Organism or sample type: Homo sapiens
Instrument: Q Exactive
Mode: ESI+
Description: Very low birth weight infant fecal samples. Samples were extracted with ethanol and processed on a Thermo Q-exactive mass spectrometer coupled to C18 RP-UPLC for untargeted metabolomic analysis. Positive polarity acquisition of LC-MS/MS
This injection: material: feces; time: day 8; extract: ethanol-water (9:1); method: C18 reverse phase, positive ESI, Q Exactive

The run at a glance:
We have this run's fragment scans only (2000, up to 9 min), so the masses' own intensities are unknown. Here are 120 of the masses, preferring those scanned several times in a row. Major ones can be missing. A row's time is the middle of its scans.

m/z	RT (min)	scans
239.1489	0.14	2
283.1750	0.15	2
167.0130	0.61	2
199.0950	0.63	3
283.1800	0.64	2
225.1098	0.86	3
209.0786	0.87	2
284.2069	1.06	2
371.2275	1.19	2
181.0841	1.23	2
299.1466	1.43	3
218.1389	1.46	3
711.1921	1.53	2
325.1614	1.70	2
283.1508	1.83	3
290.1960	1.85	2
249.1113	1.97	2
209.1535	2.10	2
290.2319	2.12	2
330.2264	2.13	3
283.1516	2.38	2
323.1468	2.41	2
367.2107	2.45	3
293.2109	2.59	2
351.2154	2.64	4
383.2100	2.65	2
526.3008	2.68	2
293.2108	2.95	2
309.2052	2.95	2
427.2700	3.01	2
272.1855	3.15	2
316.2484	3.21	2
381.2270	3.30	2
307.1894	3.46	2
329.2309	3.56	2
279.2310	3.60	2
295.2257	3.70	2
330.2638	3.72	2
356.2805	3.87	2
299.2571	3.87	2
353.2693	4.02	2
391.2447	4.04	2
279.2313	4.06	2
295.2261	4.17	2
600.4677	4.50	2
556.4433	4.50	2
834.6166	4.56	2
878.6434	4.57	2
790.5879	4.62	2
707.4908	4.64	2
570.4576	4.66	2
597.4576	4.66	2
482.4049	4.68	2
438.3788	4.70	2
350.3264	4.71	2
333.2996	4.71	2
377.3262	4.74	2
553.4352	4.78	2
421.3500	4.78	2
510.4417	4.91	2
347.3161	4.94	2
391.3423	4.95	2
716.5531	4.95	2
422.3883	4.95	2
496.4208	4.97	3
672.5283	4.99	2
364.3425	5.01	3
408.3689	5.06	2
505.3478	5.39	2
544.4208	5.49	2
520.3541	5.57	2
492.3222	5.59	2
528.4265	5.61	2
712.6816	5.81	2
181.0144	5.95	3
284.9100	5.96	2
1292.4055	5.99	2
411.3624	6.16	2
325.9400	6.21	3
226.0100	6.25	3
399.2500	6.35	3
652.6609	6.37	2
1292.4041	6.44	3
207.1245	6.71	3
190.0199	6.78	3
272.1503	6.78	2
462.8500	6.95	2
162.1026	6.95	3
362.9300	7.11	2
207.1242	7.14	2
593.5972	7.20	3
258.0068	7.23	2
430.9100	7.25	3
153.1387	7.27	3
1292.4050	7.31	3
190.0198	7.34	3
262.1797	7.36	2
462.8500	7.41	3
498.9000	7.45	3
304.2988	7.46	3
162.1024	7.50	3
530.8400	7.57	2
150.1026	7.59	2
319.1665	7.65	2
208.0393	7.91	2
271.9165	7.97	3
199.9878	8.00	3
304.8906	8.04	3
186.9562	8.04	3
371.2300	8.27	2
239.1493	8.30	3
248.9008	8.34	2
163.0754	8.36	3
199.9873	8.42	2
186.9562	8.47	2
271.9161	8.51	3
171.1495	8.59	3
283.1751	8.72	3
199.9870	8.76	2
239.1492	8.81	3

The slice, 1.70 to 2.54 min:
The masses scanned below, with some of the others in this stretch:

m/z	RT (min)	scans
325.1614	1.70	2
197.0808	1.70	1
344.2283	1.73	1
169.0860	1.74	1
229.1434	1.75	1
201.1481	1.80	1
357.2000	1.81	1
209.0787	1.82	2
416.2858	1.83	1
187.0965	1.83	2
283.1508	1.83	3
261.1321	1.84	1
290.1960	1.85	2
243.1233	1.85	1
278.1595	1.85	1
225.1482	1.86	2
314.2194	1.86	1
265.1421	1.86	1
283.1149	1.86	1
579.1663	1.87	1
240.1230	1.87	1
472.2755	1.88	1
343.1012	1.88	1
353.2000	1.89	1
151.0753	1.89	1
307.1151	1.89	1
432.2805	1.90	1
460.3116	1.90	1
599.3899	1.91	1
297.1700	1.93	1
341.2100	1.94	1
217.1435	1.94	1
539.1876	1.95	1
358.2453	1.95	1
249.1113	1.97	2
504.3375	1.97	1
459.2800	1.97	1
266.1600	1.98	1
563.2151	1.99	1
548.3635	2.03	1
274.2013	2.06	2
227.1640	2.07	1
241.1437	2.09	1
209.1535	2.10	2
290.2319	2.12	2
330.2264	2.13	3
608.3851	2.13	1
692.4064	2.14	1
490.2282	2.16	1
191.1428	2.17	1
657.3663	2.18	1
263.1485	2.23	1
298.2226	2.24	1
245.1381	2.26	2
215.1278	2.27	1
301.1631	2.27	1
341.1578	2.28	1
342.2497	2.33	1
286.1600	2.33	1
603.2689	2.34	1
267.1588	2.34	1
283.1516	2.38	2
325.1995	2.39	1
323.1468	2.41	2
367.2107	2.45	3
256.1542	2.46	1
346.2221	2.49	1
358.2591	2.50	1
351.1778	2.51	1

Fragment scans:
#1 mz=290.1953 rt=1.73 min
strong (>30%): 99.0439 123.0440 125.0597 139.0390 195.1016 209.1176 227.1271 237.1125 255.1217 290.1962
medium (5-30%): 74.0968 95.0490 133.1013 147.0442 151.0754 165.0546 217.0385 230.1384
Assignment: Ion formula probably C14H28NO5+. This scan alone may not settle the call.
Fragment ions:
- 290.1962: C14H28NO5+ precursor
- 230.1384: C11H20NO4+ loss of C3H8O
- 227.1271: C12H19O4+
- 209.1176: C12H17O3+
- 195.1016: C11H15O3+
- 151.0754: C9H11O2+
- 147.0442: C9H7O2+
- 139.0390: C7H7O3+
- 133.1013: C10H13+
- 125.0597: C7H9O2+
- 123.0440: C7H7O2+
- 99.0439: C5H7O2+
- 95.0490: C6H7O+
- 74.0968: C4H12N+

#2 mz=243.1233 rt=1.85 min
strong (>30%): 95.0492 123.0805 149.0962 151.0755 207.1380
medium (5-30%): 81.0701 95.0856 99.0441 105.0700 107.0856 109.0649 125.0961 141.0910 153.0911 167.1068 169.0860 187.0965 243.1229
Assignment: Ion C12H19O5+, likely [M+H]+ of C12H18O5; structure open.
Fragment ions:
- 243.1229: C12H19O5+ precursor
- 187.0965: C9H15O4+ loss of C3H4O
- 169.0860: C9H13O3+ loss of C3H6O2
- 167.1068: C10H15O2+ loss of C2H4O3
- 153.0911: C9H13O2+ loss of C3H6O3
- 151.0755: C9H11O2+ loss of C3H8O3
- 149.0962: C10H13O+ loss of C2H6O4
- 141.0910: C8H13O2+
- 125.0961: C8H13O+
- 123.0805: C8H11O+
- 109.0649: C7H9O+
- 107.0856: C8H11+
- 105.0700: C8H9+
- 99.0441: C5H7O2+
- 95.0856: C7H11+
- 95.0492: C6H7O+
- 81.0701: C6H9+

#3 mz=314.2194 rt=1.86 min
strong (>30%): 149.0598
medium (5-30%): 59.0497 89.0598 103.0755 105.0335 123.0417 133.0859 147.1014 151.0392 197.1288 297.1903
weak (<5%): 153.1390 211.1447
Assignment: Likely hexaethylene glycol monomethyl ether, COCCOCCOCCOCCOCCOCCO (C13H28O7, [M+NH4]+).
Fragment ions:
- 297.1903: C13H29O7+ loss of NH3
- 149.0598: C9H9O2+
- 147.1014: C7H15O3+
- 133.0859: C6H13O3+
- 105.0335: C7H5O+
- 103.0755: C5H11O2+
- 89.0598: C4H9O2+
- 59.0497: C3H7O+
Ranked candidates for C13H28O7 [M+NH4]+:
- hexaethylene glycol monomethyl ether, COCCOCCOCCOCCOCCOCCO, p=70%
- not listed, p=30%

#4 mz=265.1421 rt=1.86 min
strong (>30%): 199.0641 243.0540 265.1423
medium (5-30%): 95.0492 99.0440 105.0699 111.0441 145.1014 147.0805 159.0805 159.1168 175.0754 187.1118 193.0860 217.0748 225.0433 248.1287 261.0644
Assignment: The ion is C15H21O4+. This scan alone may not settle the call. Much of the strong signal is not assigned to this ion.

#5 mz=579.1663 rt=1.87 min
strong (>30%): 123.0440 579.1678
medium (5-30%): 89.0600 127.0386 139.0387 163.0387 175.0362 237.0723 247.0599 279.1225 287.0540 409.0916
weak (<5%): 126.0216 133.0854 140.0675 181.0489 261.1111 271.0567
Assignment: Ion C25H32NaO14+, likely [M+Na]+ of C25H32O14; structure open. Class: Tannins. This scan alone may not settle the call.
Fragment ions:
- 579.1678: C25H32NaO14+ precursor
- 409.0916: C22H17O8+
- 279.1225: C15H19O5+
- 271.0567: C13H12NaO5+
- 247.0599: C13H11O5+
- 237.0723: C10H14NaO5+
- 181.0489: C9H9O4+
- 175.0362: C8H8NaO3+
- 163.0387: C9H7O3+
- 139.0387: C7H7O3+
- 133.0854: C6H13O3+
- 127.0386: C6H7O3+
- 123.0440: C7H7O2+
- 89.0600: C4H9O2+
Ranked candidates for C25H32O14 [M+Na]+:
- COc1cc(C(O)C(O)CO)ccc1OC1OC(COC(=O)c2cc(OC)c(O)c(OC)c2)C(O)C(O)C1O (in silico), p=18%
- not listed, p=82%

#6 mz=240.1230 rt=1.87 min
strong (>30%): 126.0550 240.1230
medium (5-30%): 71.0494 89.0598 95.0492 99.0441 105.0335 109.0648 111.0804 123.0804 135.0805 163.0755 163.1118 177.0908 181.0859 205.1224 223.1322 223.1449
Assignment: Ion C12H18NO4+, likely [M+H]+ of C12H17NO4; structure open.
Fragment ions:
- 240.1230: C12H18NO4+ precursor
- 181.0859: C10H13O3+ loss of C2H5NO
- 177.0908: C11H13O2+ loss of CH5NO2
- 163.1118: C11H15O+ loss of CH3NO3
- 163.0755: C10H11O2+ loss of C2H7NO2
- 135.0805: C9H11O+
- 126.0550: C6H8NO2+
- 123.0804: C8H11O+
- 111.0804: C7H11O+
- 109.0648: C7H9O+
- 105.0335: C7H5O+
- 99.0441: C5H7O2+
- 95.0492: C6H7O+
- 89.0598: C4H9O2+
- 71.0494: C4H7O+

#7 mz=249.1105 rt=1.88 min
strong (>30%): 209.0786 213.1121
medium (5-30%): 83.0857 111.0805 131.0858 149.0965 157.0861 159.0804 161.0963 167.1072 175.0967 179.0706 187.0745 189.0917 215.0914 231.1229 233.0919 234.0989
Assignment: Ion C14H17O4+, likely [M+H]+ of C14H16O4; structure open.

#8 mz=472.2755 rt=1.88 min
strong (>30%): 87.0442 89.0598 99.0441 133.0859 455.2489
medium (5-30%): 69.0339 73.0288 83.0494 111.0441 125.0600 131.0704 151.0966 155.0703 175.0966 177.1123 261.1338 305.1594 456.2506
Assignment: Ion C20H42NO11+, likely [M+NH4]+ of C20H38O11; structure open.
Fragment ions:
- 455.2489: C20H39O11+ loss of NH3
- 177.1123: C8H17O4+
- 175.0966: C8H15O4+
- 155.0703: C8H11O3+
- 151.0966: C6H15O4+
- 133.0859: C6H13O3+
- 131.0704: C6H11O3+
- 125.0600: C7H9O2+
- 111.0441: C6H7O2+
- 99.0441: C5H7O2+
- 89.0598: C4H9O2+
- 87.0442: C4H7O2+
- 83.0494: C5H7O+
- 73.0288: C3H5O2+
- 69.0339: C4H5O+
Ranked candidates for C20H38O11 [M+NH4]+:
- OCCOCCOCCOCCOC=COC=COCCOCCOCCOCCO (in silico), p=6%
- OCCOCCOCCOCCOC1COC2C(OCCOCCOCCO)COC12 (in silico), p=4%
- not listed, p=90%

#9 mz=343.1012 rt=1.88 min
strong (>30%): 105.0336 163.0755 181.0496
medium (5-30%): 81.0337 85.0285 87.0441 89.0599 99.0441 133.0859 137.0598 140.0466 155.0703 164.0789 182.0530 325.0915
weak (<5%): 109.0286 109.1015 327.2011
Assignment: [M+H-H2O]+ of C15H20O10; a weak lead is COc1cc(C(=O)OCC2OC(O)C(O)C(O)C2O)cc(OC)c1O or something close to it. Class: Tannins.
Fragment ions:
- 325.0915: C15H17O8+ loss of H2O
- 181.0496: C9H9O4+
- 163.0755: C10H11O2+
- 155.0703: C8H11O3+
- 137.0598: C8H9O2+
- 133.0859: C6H13O3+
- 109.1015: C8H13+
- 109.0286: C6H5O2+
- 105.0336: C7H5O+
- 99.0441: C5H7O2+
- 89.0599: C4H9O2+
- 87.0441: C4H7O2+
- 85.0285: C4H5O2+
- 81.0337: C5H5O+

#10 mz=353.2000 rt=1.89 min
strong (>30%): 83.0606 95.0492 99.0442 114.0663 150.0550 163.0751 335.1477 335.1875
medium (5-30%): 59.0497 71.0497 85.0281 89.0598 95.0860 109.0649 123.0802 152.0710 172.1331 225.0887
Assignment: By mass alone: 95.0860 C7H11+, 89.0598 C4H9O2+, 85.0281 C4H5O2+, 83.0606 C4H7N2+, 71.0497 C4H7O+, 59.0497 C3H7O+. No confident formula. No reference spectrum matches.

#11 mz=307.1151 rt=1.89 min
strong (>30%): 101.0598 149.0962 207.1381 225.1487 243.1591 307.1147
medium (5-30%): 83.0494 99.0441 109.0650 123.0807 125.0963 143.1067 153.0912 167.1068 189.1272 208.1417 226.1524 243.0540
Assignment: Ion formula probably C14H20NaO6+. Another ion of the same compound would help confirm this.
Fragment ions:
- 307.1147: C14H20NaO6+ precursor
- 189.1272: C13H17O+
- 167.1068: C10H15O2+
- 153.0912: C9H13O2+
- 149.0962: C10H13O+
- 143.1067: C8H15O2+
- 125.0963: C8H13O+
- 123.0807: C8H11O+
- 109.0650: C7H9O+
- 101.0598: C5H9O2+
- 99.0441: C5H7O2+
- 83.0494: C5H7O+

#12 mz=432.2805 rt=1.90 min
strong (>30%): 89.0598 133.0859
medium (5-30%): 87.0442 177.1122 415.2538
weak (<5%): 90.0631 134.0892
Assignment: Likely Nonaethylene glycol, OCCOCCOCCOCCOCCOCCOCCOCCOCCO (C18H38O10, [M+NH4]+).
Fragment ions:
- 415.2538: C18H39O10+ loss of NH3
- 177.1122: C8H17O4+
- 133.0859: C6H13O3+
- 89.0598: C4H9O2+
- 87.0442: C4H7O2+
Ranked candidates for C18H38O10 [M+NH4]+:
- Nonaethylene glycol, OCCOCCOCCOCCOCCOCCOCCOCCOCCO, p=88%
- not listed, p=12%

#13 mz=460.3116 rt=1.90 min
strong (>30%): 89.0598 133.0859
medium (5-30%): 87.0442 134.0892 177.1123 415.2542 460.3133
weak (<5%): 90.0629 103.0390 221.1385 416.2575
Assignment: [M+NH4]+ of C20H42O10; best candidate, uncertain: PEG-10EO, CCOCCOCCOCCOCCOCCOCCOCCOCCOCCO. Class: Organooxygen compounds.
Fragment ions:
- 460.3133: C20H46NO10+ precursor
- 415.2542: C18H39O10+ loss of C2H7N
- 177.1123: C8H17O4+
- 133.0859: C6H13O3+
- 103.0390: C4H7O3+
- 89.0598: C4H9O2+
- 87.0442: C4H7O2+
Ranked candidates for C20H42O10 [M+NH4]+:
- PEG-10EO, CCOCCOCCOCCOCCOCCOCCOCCOCCOCCO, p=55%
- not listed, p=45%

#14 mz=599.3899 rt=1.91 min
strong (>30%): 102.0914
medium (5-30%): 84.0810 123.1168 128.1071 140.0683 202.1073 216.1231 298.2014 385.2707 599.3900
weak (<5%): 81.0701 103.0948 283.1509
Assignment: By mass alone: 123.1168 C9H15+, 84.0810 C5H10N+. Formula candidates: C31H55N2O9+, score 0.14. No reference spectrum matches.

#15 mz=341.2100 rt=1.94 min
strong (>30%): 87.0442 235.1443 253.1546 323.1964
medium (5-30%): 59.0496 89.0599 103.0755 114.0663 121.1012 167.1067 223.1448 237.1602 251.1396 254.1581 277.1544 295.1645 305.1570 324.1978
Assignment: By mass alone: 121.1012 C9H13+, 89.0599 C4H9O2+, 87.0442 C4H7O2+, 59.0496 C3H7O+. Formula candidates: C15H34O6P+, score 0.28. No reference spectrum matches.

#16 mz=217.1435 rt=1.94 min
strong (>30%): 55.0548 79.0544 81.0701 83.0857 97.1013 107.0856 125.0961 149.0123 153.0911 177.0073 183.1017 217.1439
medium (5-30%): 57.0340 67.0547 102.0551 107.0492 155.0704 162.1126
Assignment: A weak lead: MG 8:1, C11H20O4, [M+H]+.
Fragment ions:
- 217.1439: C11H21O4+ precursor
- 183.1017: C10H15O3+
- 155.0704: C8H11O3+
- 153.0911: C9H13O2+
- 125.0961: C8H13O+ loss of C3H8O3
- 107.0856: C8H11+
- 107.0492: C7H7O+
- 97.1013: C7H13+
- 83.0857: C6H11+
- 81.0701: C6H9+
- 79.0544: C6H7+
- 67.0547: C5H7+
- 57.0340: C3H5O+
- 55.0548: C4H7+

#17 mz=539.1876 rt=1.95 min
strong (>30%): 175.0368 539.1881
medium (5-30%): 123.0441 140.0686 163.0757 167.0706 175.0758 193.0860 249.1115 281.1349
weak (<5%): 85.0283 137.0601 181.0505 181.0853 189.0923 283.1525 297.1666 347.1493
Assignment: Ion formula probably C27H32NaO10+. Another ion of the same compound would help confirm this.
Fragment ions:
- 539.1881: C27H32NaO10+ precursor
- 347.1493: C19H23O6+
- 281.1349: C13H22NaO5+
- 193.0860: C11H13O3+
- 189.0923: C12H13O2+
- 181.0853: C10H13O3+
- 181.0505: C9H9O4+
- 175.0758: C11H11O2+
- 175.0368: C8H8NaO3+
- 167.0706: C9H11O3+
- 163.0757: C10H11O2+
- 137.0601: C8H9O2+
- 123.0441: C7H7O2+
- 85.0283: C4H5O2+

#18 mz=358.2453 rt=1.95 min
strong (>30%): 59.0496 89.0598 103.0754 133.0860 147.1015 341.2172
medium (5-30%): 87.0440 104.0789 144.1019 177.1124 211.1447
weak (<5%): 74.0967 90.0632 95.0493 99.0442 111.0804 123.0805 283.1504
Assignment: Likely COCCOCCOCCOCCOCCOCCOCCO (C15H32O8, [M+NH4]+). Class: Organooxygen compounds.
Fragment ions:
- 341.2172: C15H33O8+ loss of NH3
- 177.1124: C8H17O4+
- 147.1015: C7H15O3+
- 133.0860: C6H13O3+
- 123.0805: C8H11O+
- 111.0804: C7H11O+
- 103.0754: C5H11O2+
- 99.0442: C5H7O2+
- 95.0493: C6H7O+
- 89.0598: C4H9O2+
- 87.0440: C4H7O2+
- 59.0496: C3H7O+
Ranked candidates for C15H32O8 [M+NH4]+:
- COCCOCCOCCOCCOCCOCCOCCO, p=77%
- not listed, p=23%

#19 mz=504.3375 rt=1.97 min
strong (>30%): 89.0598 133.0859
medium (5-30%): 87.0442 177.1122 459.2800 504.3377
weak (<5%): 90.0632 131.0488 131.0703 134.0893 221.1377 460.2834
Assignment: [M+NH4]+ of C22H46O11; best candidate, uncertain: CCOCCOCCOCCOCCOCCOCCOCCOCCOCCOCCO. Class: Organooxygen compounds.
Fragment ions:
- 504.3377: C22H50NO11+ precursor
- 459.2800: C20H43O11+ loss of C2H7N
- 177.1122: C8H17O4+
- 133.0859: C6H13O3+
- 131.0703: C6H11O3+
- 89.0598: C4H9O2+
- 87.0442: C4H7O2+
Ranked candidates for C22H46O11 [M+NH4]+:
- CCOCCOCCOCCOCCOCCOCCOCCOCCOCCOCCO, p=64%
- OCCOCCOCCOCCOCCCCOCCOCCOCCOCCOCCO, p=3%
- not listed, p=33%

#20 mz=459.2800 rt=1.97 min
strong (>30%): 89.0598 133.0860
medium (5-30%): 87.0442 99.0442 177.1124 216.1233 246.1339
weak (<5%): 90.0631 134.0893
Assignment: Likely decaethylene glycol, OCCOCCOCCOCCOCCOCCOCCOCCOCCOCCO (C20H42O11, [M+H]+). Class: Organooxygen compounds.
Fragment ions:
- 177.1124: C8H17O4+
- 133.0860: C6H13O3+
- 99.0442: C5H7O2+
- 89.0598: C4H9O2+
- 87.0442: C4H7O2+
Ranked candidates for C20H42O11 [M+H]+:
- decaethylene glycol, OCCOCCOCCOCCOCCOCCOCCOCCOCCOCCO, p=77%
- not listed, p=23%

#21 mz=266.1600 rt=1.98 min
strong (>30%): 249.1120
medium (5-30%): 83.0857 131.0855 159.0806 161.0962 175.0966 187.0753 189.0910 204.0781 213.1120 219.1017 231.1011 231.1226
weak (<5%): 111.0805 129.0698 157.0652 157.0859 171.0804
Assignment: The ion is C11H24NO6+. Much of the strong signal is not assigned to this ion.

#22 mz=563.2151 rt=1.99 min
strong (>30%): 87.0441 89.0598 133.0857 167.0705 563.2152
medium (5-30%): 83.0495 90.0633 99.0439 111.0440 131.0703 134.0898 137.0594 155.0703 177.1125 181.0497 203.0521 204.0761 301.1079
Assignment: By mass alone: 89.0598 C4H9O2+, 87.0441 C4H7O2+. No confident formula. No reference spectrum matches.

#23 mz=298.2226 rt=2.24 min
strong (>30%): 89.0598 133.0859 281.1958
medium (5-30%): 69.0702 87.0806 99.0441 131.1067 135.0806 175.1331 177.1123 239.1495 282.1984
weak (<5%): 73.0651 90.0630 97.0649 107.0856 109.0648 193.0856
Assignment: Ion C13H32NO6+, likely [M+NH4]+ of C13H28O6; structure open.
Fragment ions:
- 281.1958: C13H29O6+ loss of NH3
- 239.1495: C10H23O6+ loss of C3H9N
- 135.0806: C9H11O+
- 133.0859: C6H13O3+
- 131.1067: C7H15O2+
- 109.0648: C7H9O+
- 107.0856: C8H11+
- 99.0441: C5H7O2+
- 97.0649: C6H9O+
- 89.0598: C4H9O2+
- 87.0806: C5H11O+
- 73.0651: C4H9O+
- 69.0702: C5H9+

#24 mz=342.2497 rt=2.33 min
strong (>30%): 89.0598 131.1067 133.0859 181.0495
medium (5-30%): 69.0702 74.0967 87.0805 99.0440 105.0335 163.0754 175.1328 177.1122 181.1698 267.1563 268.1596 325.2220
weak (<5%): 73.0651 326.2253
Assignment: Ion C15H36NO7+, likely [M+NH4]+ of C15H32O7; structure open.
Fragment ions:
- 325.2220: C15H33O7+ loss of NH3
- 177.1122: C8H17O4+
- 175.1328: C9H19O3+
- 163.0754: C10H11O2+
- 133.0859: C6H13O3+
- 131.1067: C7H15O2+
- 105.0335: C7H5O+
- 99.0440: C5H7O2+
- 89.0598: C4H9O2+
- 87.0805: C5H11O+
- 73.0651: C4H9O+
- 69.0702: C5H9+
Ranked candidates for C15H32O7 [M+NH4]+:
- CCCOCCOCCOCCOCCOCCOCCO, p=38%
- CC(C)OCCOCCOCCOCCOCCOCCO, p=4%
- not listed, p=58%

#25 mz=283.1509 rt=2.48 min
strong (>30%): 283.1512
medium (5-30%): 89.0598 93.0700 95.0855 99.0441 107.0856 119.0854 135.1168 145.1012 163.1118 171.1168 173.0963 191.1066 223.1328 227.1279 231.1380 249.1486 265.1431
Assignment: By mass alone: 171.1168 C13H15+, 145.1012 C11H13+, 119.0854 C9H11+, 107.0856 C8H11+, 95.0855 C7H11+, 93.0700 C7H9+, 89.0598 C4H9O2+. No confident formula. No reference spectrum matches.

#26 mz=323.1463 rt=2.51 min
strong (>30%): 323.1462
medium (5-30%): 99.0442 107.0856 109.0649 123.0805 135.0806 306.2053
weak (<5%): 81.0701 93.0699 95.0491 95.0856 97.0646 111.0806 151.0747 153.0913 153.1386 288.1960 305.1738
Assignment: Ion formula probably C15H24NaO6+.
Fragment ions:
- 323.1462: C15H24NaO6+ precursor
- 153.0913: C9H13O2+
- 151.0747: C9H11O2+
- 135.0806: C9H11O+
- 123.0805: C8H11O+
- 111.0806: C7H11O+
- 109.0649: C7H9O+
- 107.0856: C8H11+
- 99.0442: C5H7O2+
- 97.0646: C6H9O+
- 95.0856: C7H11+
- 95.0491: C6H7O+
- 93.0699: C7H9+
- 81.0701: C6H9+

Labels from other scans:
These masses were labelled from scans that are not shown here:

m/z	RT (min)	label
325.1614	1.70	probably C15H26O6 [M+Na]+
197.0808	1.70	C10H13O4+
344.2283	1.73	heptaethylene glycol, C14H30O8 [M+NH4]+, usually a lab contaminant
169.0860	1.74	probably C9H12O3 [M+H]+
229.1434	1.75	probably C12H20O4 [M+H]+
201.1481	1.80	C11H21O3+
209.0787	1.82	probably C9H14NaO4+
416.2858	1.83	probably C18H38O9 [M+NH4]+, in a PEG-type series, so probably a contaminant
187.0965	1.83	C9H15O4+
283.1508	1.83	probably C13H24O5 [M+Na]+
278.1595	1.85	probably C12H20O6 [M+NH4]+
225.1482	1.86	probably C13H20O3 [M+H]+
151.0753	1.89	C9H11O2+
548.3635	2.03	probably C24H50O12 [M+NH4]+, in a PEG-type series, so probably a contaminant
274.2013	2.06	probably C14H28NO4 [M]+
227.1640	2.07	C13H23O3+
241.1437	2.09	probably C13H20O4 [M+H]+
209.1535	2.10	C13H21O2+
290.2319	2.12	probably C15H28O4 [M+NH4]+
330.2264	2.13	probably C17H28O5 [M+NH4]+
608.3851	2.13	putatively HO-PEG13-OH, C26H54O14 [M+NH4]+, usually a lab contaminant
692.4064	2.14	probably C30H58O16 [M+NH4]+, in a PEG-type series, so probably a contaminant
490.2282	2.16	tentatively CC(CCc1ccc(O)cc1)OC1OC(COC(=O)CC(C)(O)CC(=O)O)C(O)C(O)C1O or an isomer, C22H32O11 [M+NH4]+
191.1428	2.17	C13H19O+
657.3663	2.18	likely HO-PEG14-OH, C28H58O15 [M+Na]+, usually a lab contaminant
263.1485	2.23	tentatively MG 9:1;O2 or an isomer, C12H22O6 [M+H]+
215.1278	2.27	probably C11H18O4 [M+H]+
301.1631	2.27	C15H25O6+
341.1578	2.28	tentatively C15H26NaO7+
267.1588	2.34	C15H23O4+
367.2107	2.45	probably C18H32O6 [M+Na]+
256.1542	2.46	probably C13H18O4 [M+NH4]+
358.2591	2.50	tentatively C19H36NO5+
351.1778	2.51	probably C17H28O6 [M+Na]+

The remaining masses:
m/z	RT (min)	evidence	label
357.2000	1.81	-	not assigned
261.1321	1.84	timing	probably [M+H]+ of the molecule that gives 278.1595 (C12H20O6)
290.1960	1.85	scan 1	tentatively C14H28NO5+
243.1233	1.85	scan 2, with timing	probably [M+H-H2O]+ of the molecule that gives 278.1595 (C12H20O6)
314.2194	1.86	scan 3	likely hexaethylene glycol monomethyl ether, C13H28O7 [M+NH4]+, usually a lab contaminant
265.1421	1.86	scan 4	probably C15H21O4+ (the spectrum may be mixed)
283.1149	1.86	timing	probably [M+Na]+ of the molecule that gives 278.1595 (C12H20O6)
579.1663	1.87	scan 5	probably C25H32O14 [M+Na]+
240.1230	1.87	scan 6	probably C12H17NO4 [M+H]+
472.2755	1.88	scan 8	probably C20H38O11 [M+NH4]+, in a PEG-type series, so probably a contaminant
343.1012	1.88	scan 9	tentatively COc1cc(C(=O)OCC2OC(O)C(O)C(O)C2O)cc(OC)c1O or an isomer, C15H20O10 [M+H-H2O]+
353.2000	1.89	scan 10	not assigned
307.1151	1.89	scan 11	tentatively C14H20NaO6+
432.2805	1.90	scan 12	likely Nonaethylene glycol, C18H38O10 [M+NH4]+, usually a lab contaminant
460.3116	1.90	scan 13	tentatively PEG-10EO, C20H42O10 [M+NH4]+, usually a lab contaminant
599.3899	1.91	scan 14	not assigned
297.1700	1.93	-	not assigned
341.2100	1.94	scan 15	not assigned
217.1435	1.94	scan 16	tentatively MG 8:1, C11H20O4 [M+H]+
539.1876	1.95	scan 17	tentatively C27H32NaO10+
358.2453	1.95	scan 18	likely COCCOCCOCCOCCOCCOCCOCCO, C15H32O8 [M+NH4]+, usually a lab contaminant
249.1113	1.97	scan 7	probably C14H16O4 [M+H]+
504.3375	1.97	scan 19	tentatively CCOCCOCCOCCOCCOCCOCCOCCOCCOCCOCCO, C22H46O11 [M+NH4]+, usually a lab contaminant
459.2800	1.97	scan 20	likely decaethylene glycol, C20H42O11 [M+H]+, usually a lab contaminant
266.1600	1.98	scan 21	probably C11H24NO6+ (the spectrum may be mixed)
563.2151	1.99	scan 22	not assigned
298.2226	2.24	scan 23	probably C13H28O6 [M+NH4]+, in a PEG-type series, so probably a contaminant
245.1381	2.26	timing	probably [M+H-H2O]+ of the molecule that gives 263.1485 (tentatively MG 9:1;O2 or an isomer)
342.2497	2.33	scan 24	probably C15H32O7 [M+NH4]+, in a PEG-type series, so probably a contaminant
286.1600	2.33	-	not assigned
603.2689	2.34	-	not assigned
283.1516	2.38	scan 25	not assigned
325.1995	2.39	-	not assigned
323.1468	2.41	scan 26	tentatively C15H24NaO6+
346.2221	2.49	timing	probably [M+NH4]+ of the molecule that gives 351.1778 (C17H28O6)

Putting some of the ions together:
- At 1.85 min, 4 masses probably come from one molecule, C12H20O6: 278.1595 [M+NH4]+, 261.1321 [M+H]+, 283.1149 [M+Na]+ and 243.1233 [M+H-H2O]+.
- At 2.23 min, 2 masses probably come from one molecule, tentatively MG 9:1;O2 or an isomer (C12H22O6): 263.1485 [M+H]+ and 245.1381 [M+H-H2O]+.
- At 2.51 min, 2 masses probably come from one molecule, C17H28O6: 351.1778 [M+Na]+ and 346.2221 [M+NH4]+.